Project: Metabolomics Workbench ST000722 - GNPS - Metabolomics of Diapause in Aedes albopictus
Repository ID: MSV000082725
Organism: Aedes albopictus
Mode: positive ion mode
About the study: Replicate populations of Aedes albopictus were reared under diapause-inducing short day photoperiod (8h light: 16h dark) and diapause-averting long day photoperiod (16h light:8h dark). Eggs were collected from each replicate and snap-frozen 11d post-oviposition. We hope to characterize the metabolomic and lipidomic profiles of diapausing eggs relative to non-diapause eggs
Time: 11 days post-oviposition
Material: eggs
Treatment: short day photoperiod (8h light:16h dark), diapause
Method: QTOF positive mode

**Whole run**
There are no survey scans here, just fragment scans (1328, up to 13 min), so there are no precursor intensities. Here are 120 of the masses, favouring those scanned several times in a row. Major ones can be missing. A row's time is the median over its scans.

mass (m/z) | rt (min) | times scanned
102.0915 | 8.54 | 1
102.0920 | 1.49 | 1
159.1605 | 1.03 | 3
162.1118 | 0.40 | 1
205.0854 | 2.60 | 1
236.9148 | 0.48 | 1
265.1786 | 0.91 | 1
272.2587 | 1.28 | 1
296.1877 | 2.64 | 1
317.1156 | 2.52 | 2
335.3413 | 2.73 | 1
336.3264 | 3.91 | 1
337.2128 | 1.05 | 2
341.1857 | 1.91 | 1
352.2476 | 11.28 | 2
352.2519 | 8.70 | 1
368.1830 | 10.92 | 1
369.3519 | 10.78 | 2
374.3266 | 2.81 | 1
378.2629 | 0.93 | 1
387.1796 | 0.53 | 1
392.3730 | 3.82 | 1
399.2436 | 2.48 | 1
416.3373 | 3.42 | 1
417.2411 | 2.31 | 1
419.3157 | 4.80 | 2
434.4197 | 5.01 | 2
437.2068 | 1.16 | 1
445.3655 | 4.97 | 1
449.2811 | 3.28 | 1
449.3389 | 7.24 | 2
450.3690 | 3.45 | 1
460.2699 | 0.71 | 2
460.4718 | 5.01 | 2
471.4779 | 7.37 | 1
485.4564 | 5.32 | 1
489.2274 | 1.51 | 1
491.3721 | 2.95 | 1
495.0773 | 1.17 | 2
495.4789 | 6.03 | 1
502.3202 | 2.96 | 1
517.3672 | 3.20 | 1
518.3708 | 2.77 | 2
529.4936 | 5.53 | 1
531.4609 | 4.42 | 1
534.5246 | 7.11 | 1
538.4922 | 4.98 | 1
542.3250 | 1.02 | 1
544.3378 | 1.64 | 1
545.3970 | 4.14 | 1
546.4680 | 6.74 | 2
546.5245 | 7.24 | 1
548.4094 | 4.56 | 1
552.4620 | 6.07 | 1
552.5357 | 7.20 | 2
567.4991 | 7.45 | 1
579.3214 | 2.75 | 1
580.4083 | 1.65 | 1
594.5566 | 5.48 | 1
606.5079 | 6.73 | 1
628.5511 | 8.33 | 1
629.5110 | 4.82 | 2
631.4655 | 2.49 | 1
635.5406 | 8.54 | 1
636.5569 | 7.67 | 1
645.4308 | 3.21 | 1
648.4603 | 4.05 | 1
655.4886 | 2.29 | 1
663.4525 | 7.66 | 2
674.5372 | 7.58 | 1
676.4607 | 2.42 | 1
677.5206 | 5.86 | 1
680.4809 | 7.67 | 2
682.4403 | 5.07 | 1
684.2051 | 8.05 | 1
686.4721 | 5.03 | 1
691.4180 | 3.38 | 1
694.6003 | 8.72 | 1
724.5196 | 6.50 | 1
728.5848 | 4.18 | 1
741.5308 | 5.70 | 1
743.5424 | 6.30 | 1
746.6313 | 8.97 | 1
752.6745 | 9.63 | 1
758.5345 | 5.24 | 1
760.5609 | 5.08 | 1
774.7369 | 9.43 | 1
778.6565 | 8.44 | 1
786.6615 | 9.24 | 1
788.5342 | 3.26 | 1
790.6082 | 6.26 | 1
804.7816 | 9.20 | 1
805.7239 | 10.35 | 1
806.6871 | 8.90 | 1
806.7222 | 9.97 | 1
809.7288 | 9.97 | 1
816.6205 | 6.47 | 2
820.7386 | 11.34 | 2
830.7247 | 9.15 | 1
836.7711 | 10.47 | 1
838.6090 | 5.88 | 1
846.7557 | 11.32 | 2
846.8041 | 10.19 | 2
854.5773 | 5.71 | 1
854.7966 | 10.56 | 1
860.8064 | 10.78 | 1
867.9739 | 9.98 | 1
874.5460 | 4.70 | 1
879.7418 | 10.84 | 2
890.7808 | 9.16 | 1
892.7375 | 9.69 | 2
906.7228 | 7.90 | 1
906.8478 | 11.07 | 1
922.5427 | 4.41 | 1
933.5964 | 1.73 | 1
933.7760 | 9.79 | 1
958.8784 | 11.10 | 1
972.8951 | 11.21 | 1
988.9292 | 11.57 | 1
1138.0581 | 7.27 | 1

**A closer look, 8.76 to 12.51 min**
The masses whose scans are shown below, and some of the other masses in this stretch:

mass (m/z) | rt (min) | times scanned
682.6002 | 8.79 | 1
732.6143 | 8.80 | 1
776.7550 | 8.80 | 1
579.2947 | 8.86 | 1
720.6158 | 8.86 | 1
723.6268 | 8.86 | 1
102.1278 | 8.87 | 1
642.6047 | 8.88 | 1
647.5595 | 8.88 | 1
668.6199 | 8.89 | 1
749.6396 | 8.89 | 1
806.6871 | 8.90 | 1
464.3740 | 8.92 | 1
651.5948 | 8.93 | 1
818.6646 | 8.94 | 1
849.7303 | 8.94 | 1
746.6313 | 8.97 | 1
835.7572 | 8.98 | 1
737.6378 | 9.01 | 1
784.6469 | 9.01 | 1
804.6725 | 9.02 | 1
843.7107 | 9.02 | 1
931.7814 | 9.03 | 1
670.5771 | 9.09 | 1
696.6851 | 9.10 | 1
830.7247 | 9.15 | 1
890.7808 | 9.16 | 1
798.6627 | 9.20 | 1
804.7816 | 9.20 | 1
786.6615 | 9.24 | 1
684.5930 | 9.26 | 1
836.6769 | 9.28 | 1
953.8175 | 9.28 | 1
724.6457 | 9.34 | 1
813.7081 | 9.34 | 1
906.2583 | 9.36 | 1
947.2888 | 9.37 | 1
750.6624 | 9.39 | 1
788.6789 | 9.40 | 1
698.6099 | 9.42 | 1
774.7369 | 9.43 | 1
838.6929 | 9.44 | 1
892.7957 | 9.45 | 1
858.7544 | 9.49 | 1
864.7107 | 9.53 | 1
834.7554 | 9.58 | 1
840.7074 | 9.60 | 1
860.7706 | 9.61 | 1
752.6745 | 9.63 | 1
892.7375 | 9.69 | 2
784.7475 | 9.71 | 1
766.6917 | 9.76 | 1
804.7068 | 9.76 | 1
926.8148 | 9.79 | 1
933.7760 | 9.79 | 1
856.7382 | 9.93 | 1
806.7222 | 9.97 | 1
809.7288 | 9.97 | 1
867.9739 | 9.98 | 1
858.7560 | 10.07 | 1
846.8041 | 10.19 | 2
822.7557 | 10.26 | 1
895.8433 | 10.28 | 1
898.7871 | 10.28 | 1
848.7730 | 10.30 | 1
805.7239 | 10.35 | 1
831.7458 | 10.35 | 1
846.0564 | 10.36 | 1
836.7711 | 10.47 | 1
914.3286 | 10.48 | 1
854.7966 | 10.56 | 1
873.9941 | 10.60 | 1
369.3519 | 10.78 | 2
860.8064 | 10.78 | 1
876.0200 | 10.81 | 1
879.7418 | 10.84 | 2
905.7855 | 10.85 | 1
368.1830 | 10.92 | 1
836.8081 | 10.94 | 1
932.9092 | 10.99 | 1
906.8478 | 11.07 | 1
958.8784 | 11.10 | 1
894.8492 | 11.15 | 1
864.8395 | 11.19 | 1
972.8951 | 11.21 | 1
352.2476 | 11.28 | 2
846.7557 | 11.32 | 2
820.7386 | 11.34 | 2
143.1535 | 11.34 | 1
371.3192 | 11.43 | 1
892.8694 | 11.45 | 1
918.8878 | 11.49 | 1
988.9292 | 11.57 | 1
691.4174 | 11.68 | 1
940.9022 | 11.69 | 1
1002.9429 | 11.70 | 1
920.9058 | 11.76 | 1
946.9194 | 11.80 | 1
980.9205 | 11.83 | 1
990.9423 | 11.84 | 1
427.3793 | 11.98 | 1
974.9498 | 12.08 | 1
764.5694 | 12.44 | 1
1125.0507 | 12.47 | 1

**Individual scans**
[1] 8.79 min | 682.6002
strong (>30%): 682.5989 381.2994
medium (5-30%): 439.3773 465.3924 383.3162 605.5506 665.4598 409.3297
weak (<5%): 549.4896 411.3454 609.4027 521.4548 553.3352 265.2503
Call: Level 3: TG 38:1 | C41H76O6 | [M+NH4]+.
Assigned peaks:
  381.2994 C23H41O4+
  383.3162 C23H43O4+
  409.3297 C25H45O4+
  411.3454 C25H47O4+
  439.3773 C27H51O4+
  465.3924 C29H53O4+
  521.4548 C33H61O4+ (loss of C8H19NO2)
  605.5506 C39H73O4+ (loss of C2H7NO2)
  682.5989 C41H80NO6+ (precursor)

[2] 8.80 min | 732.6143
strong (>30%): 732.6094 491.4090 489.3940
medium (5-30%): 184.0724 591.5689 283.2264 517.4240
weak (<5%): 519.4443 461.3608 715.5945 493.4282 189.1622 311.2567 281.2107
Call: triacylglycerol; TG 42:4; C45H78O6; [M+NH4]+. Sum composition; the individual chains are not resolved.
Assigned peaks:
  283.2264 C17H31O3+
  461.3608 C29H49O4+
  489.3940 C31H53O4+
  491.4090 C31H55O4+
  517.4240 C33H57O4+
  591.5689 C39H75O3+ (loss of C6H7NO3)
  732.6094 C45H82NO6+ (precursor)

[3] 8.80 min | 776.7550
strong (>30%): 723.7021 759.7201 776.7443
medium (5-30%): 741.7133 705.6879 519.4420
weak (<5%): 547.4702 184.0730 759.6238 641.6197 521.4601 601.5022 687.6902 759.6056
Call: Likely formula C50H94O4 ([M+NH4]+, ion C50H98NO4+). Class: Fatty Acyls.
Assigned peaks:
  705.6879 C50H89O+
  723.7021 C50H91O2+ (loss of 2 H2O + NH3)
  741.7133 C50H93O3+ (loss of H2O + NH3)
  759.7201 C50H95O4+ (loss of NH3)
  776.7443 C50H98NO4+ (precursor)
Candidates for C50H94O4 [M+NH4]+, with the chance of each:
  18% 32-[(9Z,12Z)-octadeca-9,12-dienoyl]oxydotriacontanoic acid, CCCCCC=CCC=CCCCCCCCC(=O)OCCCCCCCCCCCCCCCCCCCCCCCCCCCCCCCC(=O)O
  82% not listed

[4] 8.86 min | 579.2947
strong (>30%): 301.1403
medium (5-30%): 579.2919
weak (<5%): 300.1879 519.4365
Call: Ion formula probably C32H44NaO8+.
Assigned peaks:
  301.1403 C16H22NaO4+
  579.2919 C32H44NaO8+ (precursor)

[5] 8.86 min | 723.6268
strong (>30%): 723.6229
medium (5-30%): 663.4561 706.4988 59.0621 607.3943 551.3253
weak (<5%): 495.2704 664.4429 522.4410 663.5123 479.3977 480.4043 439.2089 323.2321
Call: Ion formula probably C43H83N2O6+. This ion alone may not settle the call.

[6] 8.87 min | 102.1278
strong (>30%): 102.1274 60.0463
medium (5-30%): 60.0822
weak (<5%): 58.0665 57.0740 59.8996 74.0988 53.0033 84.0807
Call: Ion formula probably C6H16N+.

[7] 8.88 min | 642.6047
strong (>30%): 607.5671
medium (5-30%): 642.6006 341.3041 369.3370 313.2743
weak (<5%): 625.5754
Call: Ion formula probably C39H80NO5+.
Assigned peaks:
  313.2743 C19H37O3+
  341.3041 C21H41O3+
  369.3370 C23H45O3+
  607.5671 C39H75O4+ (loss of H2O + NH3)
  642.6006 C39H80NO5+ (precursor)

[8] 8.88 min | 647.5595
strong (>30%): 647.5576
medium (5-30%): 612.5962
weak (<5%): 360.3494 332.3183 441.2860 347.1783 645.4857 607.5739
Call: Ion formula probably C39H76NaO5+.

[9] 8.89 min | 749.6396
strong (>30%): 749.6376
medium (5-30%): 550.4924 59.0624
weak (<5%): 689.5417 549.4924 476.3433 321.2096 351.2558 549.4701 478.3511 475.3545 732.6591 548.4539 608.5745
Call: The ion is C45H85N2O6+. This ion alone may not settle the call.

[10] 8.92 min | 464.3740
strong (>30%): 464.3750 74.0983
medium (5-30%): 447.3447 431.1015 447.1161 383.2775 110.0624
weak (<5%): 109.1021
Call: Ion formula probably C28H50NO4+. A better scan would help confirm this.

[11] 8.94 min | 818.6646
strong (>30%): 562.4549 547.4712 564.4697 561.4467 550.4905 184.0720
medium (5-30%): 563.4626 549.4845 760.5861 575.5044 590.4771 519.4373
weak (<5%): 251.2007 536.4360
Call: Likely the lipid PC 38:0 (C46H92NO8P, [M+H]+).
Assigned peaks:
  184.0720 C5H15NO4P+
  251.2007 C16H27O2+
  549.4845 C35H65O4+
  562.4549 C31H65NO5P+
  760.5861 C42H83NO8P+ (loss of C4H10)

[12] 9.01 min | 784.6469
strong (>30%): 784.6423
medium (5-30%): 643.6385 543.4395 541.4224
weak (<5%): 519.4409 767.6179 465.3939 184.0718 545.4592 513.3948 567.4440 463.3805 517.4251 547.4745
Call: Lipid: TG 46:6 (C49H82O6, [M+NH4]+).
Assigned peaks:
  463.3805 C32H49NO+•
  465.3939 C29H53O4+
  513.3948 C33H53O4+
  517.4251 C33H57O4+
  519.4409 C33H59O4+
  541.4224 C35H57O4+
  543.4395 C35H59O4+
  643.6385 C44H83O2+ (loss of C5H3NO4)
  767.6179 C49H83O6+ (loss of NH3)
  784.6423 C49H86NO6+ (precursor)

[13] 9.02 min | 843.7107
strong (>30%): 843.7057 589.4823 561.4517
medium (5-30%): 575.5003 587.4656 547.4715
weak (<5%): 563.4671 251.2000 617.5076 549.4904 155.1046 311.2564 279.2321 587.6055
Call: Ion formula probably C53H95O7+. This ion alone may not settle the call.
Assigned peaks:
  547.4715 C35H63O4+
  561.4517 C35H61O5+
  563.4671 C35H63O5+
  575.5003 C37H67O4+
  587.4656 C37H63O5+
  589.4823 C37H65O5+
  843.7057 C53H95O7+ (precursor)

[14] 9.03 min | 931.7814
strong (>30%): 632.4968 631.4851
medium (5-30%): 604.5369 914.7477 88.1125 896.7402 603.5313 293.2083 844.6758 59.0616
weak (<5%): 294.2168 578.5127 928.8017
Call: Neutral losses: H2O + NH3 to 896.7402. By mass alone: 88.1125 C5H14N+. No confident formula. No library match.

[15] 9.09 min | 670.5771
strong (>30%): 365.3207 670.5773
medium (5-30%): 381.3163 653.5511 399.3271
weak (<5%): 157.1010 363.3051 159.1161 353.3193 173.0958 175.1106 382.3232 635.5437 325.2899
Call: Formula only (level 4): C43H72O4, [M+NH4]+.
Assigned peaks:
  157.1010 C12H13+
  365.3207 C27H41+
  381.3163 C27H41O+
  399.3271 C27H43O2+
  653.5511 C43H73O4+ (loss of NH3)
  670.5773 C43H76NO4+ (precursor)

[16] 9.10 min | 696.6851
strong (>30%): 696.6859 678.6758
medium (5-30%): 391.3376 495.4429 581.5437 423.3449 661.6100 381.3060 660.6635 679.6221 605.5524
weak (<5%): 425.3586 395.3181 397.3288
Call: Ion formula probably C44H90NO4+.

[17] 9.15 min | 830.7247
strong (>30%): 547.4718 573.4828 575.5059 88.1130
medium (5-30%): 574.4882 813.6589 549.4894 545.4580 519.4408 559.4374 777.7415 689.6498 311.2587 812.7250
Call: Formula only (level 4): ion C52H96NO6+; adduct uncertain.
Assigned peaks:
  311.2587 C19H35O3+
  519.4408 C33H59O4+
  545.4580 C35H61O4+
  547.4718 C35H63O4+
  549.4894 C35H65O4+
  559.4374 C35H59O5+
  575.5059 C37H67O4+

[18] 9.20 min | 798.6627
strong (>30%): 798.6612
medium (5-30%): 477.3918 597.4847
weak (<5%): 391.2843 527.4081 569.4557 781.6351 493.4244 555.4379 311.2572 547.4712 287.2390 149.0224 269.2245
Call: [M+NH4]+ of TG 47:6, C50H84O6 (rule-based lipid annotation).
Assigned peaks:
  149.0224 C8H5O3+
  269.2245 C20H29+
  311.2572 C19H35O3+
  391.2843 C24H39O4+
  477.3918 C30H53O4+
  493.4244 C31H57O4+
  527.4081 C34H55O4+
  547.4712 C35H63O4+
  555.4379 C36H59O4+
  569.4557 C37H61O4+
  597.4847 C39H65O4+
  781.6351 C50H85O6+ (loss of NH3)
  798.6612 C50H88NO6+ (precursor)

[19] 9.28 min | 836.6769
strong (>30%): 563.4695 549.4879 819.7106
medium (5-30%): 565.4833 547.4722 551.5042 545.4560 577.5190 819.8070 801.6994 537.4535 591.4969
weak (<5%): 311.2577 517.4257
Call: The ion is C53H90NO6+. Class: Glycerolipids.
Assigned peaks:
  545.4560 C35H61O4+
  547.4722 C35H63O4+
  549.4879 C35H65O4+
  551.5042 C35H67O4+
  565.4833 C35H65O5+
  577.5190 C37H69O4+
  591.4969 C37H67O5+

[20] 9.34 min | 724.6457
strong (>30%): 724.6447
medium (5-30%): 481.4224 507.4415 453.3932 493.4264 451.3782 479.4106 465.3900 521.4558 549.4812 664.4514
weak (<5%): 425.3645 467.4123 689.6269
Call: triacylglycerol; TG 41:1; C44H82O6; [M+NH4]+. Sum composition; the individual chains are not resolved.
Assigned peaks:
  451.3782 C28H51O4+
  453.3932 C28H53O4+
  479.4106 C30H55O4+
  481.4224 C30H57O4+
  493.4264 C31H57O4+
  507.4415 C32H59O4+
  521.4558 C33H61O4+
  724.6447 C44H86NO6+ (precursor)

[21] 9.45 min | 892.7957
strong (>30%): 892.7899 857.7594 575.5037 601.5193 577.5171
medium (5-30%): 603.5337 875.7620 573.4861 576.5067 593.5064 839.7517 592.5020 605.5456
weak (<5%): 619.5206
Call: Likely formula C55H102O7 ([M+NH4]+, ion C55H106NO7+). Class: Glycerolipids.
Assigned peaks:
  575.5037 C37H67O4+
  577.5171 C37H69O4+
  603.5337 C39H71O4+
  605.5456 C39H73O4+
  839.7517 C55H99O5+ (loss of 2 H2O + NH3)
  857.7594 C55H101O6+ (loss of H2O + NH3)
  892.7899 C55H106NO7+ (precursor)

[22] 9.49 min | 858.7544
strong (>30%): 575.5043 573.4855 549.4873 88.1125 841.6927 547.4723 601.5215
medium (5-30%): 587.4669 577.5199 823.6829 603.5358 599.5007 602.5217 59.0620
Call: The ion is C54H100NO6+. Class: Glycerolipids.
Assigned peaks:
  547.4723 C35H63O4+
  549.4873 C35H65O4+
  573.4855 C37H65O4+
  575.5043 C37H67O4+
  577.5199 C37H69O4+
  587.4669 C37H63O5+
  599.5007 C39H67O4+
  601.5215 C39H69O4+
  603.5358 C39H71O4+

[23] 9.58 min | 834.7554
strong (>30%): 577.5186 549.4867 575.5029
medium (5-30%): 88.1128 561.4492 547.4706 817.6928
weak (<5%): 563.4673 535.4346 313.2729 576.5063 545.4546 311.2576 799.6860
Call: The ion is C52H100NO6+. Class: Glycerolipids.
Assigned peaks:
  547.4706 C35H63O4+
  549.4867 C35H65O4+
  575.5029 C37H67O4+
  577.5186 C37H69O4+

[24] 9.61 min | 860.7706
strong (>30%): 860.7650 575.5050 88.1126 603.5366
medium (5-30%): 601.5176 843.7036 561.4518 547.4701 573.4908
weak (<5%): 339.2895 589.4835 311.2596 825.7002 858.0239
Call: The ion is C54H102NO6+. Class: Glycerolipids.
Assigned peaks:
  339.2895 C21H39O3+
  547.4701 C35H63O4+
  561.4518 C35H61O5+
  575.5050 C37H67O4+
  589.4835 C37H65O5+
  601.5176 C39H69O4+
  603.5366 C39H71O4+
  860.7650 C54H102NO6+ (precursor)

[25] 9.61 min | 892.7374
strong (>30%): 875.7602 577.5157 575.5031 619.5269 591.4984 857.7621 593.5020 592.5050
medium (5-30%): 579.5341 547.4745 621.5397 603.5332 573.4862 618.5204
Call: The ion is C57H98NO6+. Class: Glycerolipids. A better scan would help confirm this.
Assigned peaks:
  573.4862 C37H65O4+
  575.5031 C37H67O4+
  577.5157 C37H69O4+
  579.5341 C37H71O4+
  591.4984 C37H67O5+
  593.5020 C36H67NO5+•
  603.5332 C39H71O4+
  619.5269 C39H71O5+

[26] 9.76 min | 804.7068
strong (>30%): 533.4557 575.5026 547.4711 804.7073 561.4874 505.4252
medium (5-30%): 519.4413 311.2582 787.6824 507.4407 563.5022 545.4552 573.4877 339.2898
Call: Level 3: TG 47:3 | C50H90O6 | [M+NH4]+. Only the total of carbons and double bonds is known.
Assigned peaks:
  311.2582 C19H35O3+
  339.2898 C21H39O3+
  505.4252 C32H57O4+
  507.4407 C32H59O4+
  519.4413 C33H59O4+
  533.4557 C34H61O4+
  545.4552 C35H61O4+
  547.4711 C35H63O4+
  561.4874 C36H65O4+
  563.5022 C36H67O4+
  573.4877 C37H65O4+
  575.5026 C37H67O4+
  787.6824 C50H91O6+ (loss of NH3)
  804.7073 C50H94NO6+ (precursor)

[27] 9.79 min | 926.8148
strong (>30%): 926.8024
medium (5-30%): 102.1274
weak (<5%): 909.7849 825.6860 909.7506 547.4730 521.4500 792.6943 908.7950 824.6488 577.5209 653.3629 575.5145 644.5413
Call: Ion formula probably C59H108NO6+. Class: Glycerolipids.
Assigned peaks:
  547.4730 C35H63O4+
  909.7849 C59H105O6+ (loss of NH3)

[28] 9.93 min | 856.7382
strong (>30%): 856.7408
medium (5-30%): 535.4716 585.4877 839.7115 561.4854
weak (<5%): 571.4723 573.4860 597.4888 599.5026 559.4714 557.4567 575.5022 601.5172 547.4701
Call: [M+NH4]+ of TG 51:5, C54H94O6 (rule-based lipid annotation).
Assigned peaks:
  535.4716 C34H63O4+
  547.4701 C35H63O4+
  557.4567 C36H61O4+
  559.4714 C36H63O4+
  561.4854 C36H65O4+
  571.4723 C37H63O4+
  573.4860 C37H65O4+
  575.5022 C37H67O4+
  585.4877 C38H65O4+
  597.4888 C39H65O4+
  599.5026 C39H67O4+
  601.5172 C39H69O4+
  839.7115 C54H95O6+ (loss of NH3)
  856.7408 C54H98NO6+ (precursor)

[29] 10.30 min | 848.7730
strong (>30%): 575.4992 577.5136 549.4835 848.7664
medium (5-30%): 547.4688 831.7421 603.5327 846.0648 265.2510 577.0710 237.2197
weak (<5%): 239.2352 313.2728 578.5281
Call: [M+NH4]+ of TG 50:2, C53H98O6 (rule-based lipid annotation).
Assigned peaks:
  237.2197 C16H29O+
  239.2352 C16H31O+
  265.2510 C18H33O+
  313.2728 C19H37O3+
  547.4688 C35H63O4+
  549.4835 C35H65O4+
  575.4992 C37H67O4+
  603.5327 C39H71O4+
  831.7421 C53H99O6+ (loss of NH3)
  848.7664 C53H102NO6+ (precursor)

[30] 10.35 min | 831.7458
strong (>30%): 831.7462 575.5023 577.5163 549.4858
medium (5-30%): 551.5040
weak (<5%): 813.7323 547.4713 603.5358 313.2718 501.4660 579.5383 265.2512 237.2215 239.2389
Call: Appears at about the same time as scan 29, and the two masses fit one molecule, C53H98O6, as [M+NH4]+ there and [M+H]+ here. That would make the ion C53H99O6+.
Assigned peaks:
  547.4713 C35H63O4+
  549.4858 C35H65O4+
  551.5040 C35H67O4+
  575.5023 C37H67O4+
  577.5163 C37H69O4+
  813.7323 C53H97O5+ (loss of H2O)
  831.7462 C53H99O6+ (precursor)

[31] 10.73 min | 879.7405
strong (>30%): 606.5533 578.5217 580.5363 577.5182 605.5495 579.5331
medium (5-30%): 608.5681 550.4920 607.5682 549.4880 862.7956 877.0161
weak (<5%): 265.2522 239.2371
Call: Ion formula probably C55H100NaO6+.
Assigned peaks:
  549.4880 C35H65O4+
  607.5682 C39H75O4+

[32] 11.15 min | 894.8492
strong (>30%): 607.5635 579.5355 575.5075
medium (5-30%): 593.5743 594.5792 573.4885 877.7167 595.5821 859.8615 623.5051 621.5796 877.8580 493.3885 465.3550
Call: The ion is C56H112NO6+. Class: Glycerolipids.
Assigned peaks:
  465.3550 C28H49O5+
  579.5355 C37H71O4+
  594.5792 C38H76NO3+
  607.5635 C39H75O4+
  621.5796 C40H77O4+

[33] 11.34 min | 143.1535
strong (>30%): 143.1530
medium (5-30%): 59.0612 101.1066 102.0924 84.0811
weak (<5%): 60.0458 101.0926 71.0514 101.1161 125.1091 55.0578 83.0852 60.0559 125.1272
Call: Likely formula C8H18N2 ([M+H]+, ion C8H19N2+). Class: Organonitrogen compounds.
Assigned peaks:
  59.0612 C2H7N2+ (loss of C6H12)
  83.0852 C6H11+ (loss of C2H8N2)
  84.0811 C5H10N+ (loss of C3H9N)
  101.1066 C5H13N2+ (loss of C3H6)
  143.1530 C8H19N2+ (precursor)
Candidates for C8H18N2 [M+H]+, with the chance of each:
  6% N,N'-di(propan-2-yl)ethene-1,2-diamine, CC(C)NC=CNC(C)C
  6% N,N'-di(propan-2-yl)ethanimidamide, CC(=NC(C)C)NC(C)C
  88% not listed

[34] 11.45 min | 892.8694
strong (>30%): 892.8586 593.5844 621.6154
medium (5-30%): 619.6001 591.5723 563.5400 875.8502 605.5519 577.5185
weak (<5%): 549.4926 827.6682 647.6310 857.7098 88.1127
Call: Ion formula probably C57H114NO5+.
Assigned peaks:
  563.5400 C37H71O3+
  591.5723 C39H75O3+
  593.5844 C39H77O3+
  619.6001 C41H79O3+
  621.6154 C41H81O3+
  892.8586 C57H114NO5+ (precursor)

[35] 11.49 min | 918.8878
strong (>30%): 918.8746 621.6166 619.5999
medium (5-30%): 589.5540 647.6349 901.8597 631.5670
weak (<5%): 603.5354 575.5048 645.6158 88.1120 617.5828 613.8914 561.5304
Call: Ion formula probably C59H116NO5+.
Assigned peaks:
  589.5540 C39H73O3+
  619.5999 C41H79O3+
  621.6166 C41H81O3+
  645.6158 C43H81O3+
  647.6349 C43H83O3+
  901.8597 C59H113O5+ (loss of NH3)
  918.8746 C59H116NO5+ (precursor)

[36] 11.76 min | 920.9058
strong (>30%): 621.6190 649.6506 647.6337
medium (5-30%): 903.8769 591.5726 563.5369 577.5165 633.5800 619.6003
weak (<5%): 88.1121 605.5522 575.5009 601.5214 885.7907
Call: Ion formula probably C59H118NO5+.
Assigned peaks:
  563.5369 C37H71O3+
  591.5726 C39H75O3+
  619.6003 C41H79O3+
  621.6190 C41H81O3+
  647.6337 C43H83O3+
  649.6506 C43H85O3+
  903.8769 C59H115O5+ (loss of NH3)

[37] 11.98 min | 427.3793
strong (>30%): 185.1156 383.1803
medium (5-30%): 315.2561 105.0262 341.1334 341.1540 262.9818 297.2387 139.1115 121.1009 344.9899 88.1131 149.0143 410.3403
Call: By mass alone: 121.1009 C9H13+. No confident formula. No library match.

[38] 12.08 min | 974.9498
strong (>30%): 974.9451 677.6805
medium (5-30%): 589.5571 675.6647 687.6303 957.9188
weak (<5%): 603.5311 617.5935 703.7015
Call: Ion formula probably C63H124NO5+.
Assigned peaks:
  589.5571 C39H73O3+
  675.6647 C45H87O3+
  677.6805 C45H89O3+
  957.9188 C63H121O5+ (loss of NH3)
  974.9451 C63H124NO5+ (precursor)

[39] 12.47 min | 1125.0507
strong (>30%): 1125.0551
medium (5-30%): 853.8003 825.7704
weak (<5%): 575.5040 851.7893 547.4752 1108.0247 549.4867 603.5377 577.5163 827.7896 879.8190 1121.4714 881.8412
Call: The ion is C73H138NO6+. Class: Glycerolipids.
Assigned peaks:
  825.7704 C55H101O4+
  853.8003 C57H105O4+
  1108.0247 C73H135O6+ (loss of NH3)
  1125.0551 C73H138NO6+ (precursor)

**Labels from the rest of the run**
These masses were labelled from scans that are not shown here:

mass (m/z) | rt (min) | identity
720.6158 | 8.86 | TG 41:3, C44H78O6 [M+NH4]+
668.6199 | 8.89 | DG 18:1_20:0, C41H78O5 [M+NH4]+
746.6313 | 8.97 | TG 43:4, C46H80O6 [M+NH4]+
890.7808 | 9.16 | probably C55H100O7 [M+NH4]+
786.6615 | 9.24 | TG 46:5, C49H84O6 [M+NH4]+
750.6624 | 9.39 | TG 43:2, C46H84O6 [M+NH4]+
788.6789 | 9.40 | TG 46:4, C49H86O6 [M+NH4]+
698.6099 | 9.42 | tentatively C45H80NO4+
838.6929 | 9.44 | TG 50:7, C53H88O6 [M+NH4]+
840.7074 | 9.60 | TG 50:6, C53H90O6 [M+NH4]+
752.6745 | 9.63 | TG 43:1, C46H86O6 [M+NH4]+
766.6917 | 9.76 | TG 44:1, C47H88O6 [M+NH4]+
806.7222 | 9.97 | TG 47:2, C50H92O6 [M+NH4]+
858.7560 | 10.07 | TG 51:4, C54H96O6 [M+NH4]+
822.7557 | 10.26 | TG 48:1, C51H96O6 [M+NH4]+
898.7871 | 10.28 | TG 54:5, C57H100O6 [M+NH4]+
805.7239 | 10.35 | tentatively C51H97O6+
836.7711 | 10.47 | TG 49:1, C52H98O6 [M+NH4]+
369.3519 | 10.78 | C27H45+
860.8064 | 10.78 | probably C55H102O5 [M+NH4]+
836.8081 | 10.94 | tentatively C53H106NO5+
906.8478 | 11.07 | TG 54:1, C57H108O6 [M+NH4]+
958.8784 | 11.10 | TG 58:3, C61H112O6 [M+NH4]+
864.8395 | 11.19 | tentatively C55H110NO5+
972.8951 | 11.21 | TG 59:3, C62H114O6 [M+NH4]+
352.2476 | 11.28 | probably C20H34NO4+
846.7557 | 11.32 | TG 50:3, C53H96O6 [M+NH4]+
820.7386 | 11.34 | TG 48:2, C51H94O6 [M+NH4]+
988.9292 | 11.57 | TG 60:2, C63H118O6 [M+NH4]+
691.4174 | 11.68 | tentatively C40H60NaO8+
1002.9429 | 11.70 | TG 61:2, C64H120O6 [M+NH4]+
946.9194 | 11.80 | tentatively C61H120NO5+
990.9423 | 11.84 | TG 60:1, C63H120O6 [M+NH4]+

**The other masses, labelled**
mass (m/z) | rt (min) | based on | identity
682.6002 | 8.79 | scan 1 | TG 38:1, C41H76O6 [M+NH4]+
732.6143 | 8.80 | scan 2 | TG 42:4, C45H78O6 [M+NH4]+
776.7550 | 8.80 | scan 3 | probably C50H94O4 [M+NH4]+
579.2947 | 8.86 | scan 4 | tentatively C32H44NaO8+
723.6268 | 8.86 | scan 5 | tentatively C43H83N2O6+
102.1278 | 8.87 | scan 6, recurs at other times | tentatively C6H16N+ (perhaps background, or a peak's tail)
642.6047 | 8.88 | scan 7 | tentatively C39H80NO5+
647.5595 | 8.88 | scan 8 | tentatively C39H76NaO5+
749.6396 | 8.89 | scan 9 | probably C45H85N2O6+
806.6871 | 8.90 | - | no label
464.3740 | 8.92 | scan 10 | tentatively C28H50NO4+
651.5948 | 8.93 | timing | probably [M+H]+ of the molecule that gives 668.6199 (DG 18:1_20:0)
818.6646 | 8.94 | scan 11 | likely PC 38:0, C46H92NO8P [M+H]+
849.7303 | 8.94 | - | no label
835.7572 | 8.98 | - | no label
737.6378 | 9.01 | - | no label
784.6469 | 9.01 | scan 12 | TG 46:6, C49H82O6 [M+NH4]+
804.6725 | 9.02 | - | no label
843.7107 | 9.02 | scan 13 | tentatively C53H95O7+
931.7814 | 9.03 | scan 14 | no label
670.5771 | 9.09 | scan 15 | probably C43H72O4 [M+NH4]+
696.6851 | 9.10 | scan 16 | tentatively C44H90NO4+
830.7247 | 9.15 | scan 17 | C52H96NO6+
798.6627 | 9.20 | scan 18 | TG 47:6, C50H84O6 [M+NH4]+
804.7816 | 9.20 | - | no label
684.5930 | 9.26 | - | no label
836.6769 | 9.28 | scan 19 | C53H90NO6+
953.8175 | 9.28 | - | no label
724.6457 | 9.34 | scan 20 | TG 41:1, C44H82O6 [M+NH4]+
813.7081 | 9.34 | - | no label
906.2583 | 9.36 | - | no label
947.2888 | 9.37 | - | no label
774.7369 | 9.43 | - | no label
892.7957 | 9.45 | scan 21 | probably C55H102O7 [M+NH4]+
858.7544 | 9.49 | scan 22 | C54H100NO6+
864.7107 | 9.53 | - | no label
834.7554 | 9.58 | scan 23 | C52H100NO6+
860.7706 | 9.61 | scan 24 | C54H102NO6+
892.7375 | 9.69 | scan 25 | probably C57H98NO6+
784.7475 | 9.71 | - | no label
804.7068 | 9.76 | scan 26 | TG 47:3, C50H90O6 [M+NH4]+
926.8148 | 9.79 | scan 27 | tentatively C59H108NO6+
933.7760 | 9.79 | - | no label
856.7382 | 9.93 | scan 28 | TG 51:5, C54H94O6 [M+NH4]+
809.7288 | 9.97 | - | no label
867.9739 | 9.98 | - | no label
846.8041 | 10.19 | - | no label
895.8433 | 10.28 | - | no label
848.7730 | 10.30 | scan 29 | TG 50:2, C53H98O6 [M+NH4]+
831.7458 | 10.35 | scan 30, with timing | probably [M+H]+ of the molecule that gives 848.7730 (TG 50:2)
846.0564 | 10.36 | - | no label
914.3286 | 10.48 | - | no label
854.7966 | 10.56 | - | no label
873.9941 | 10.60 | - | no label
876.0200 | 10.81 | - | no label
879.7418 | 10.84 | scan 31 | tentatively C55H100NaO6+
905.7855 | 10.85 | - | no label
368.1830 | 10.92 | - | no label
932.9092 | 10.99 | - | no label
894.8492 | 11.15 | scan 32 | C56H112NO6+
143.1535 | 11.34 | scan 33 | probably C8H18N2 [M+H]+
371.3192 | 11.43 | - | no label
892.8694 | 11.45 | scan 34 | tentatively C57H114NO5+
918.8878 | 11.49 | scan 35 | tentatively C59H116NO5+
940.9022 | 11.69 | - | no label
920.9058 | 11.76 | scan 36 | tentatively C59H118NO5+
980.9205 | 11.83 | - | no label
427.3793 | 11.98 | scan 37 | no label
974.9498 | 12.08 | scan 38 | tentatively C63H124NO5+
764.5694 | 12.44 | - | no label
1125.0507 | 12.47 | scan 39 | C73H138NO6+

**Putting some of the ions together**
- At 8.89 min, 2 masses probably come from one molecule, DG 18:1_20:0 (C41H78O5): 668.6199 [M+NH4]+ and 651.5948 [M+H]+.
- At 10.30 min, 2 masses probably come from one molecule, TG 50:2 (C53H98O6): 848.7730 [M+NH4]+ and 831.7458 [M+H]+.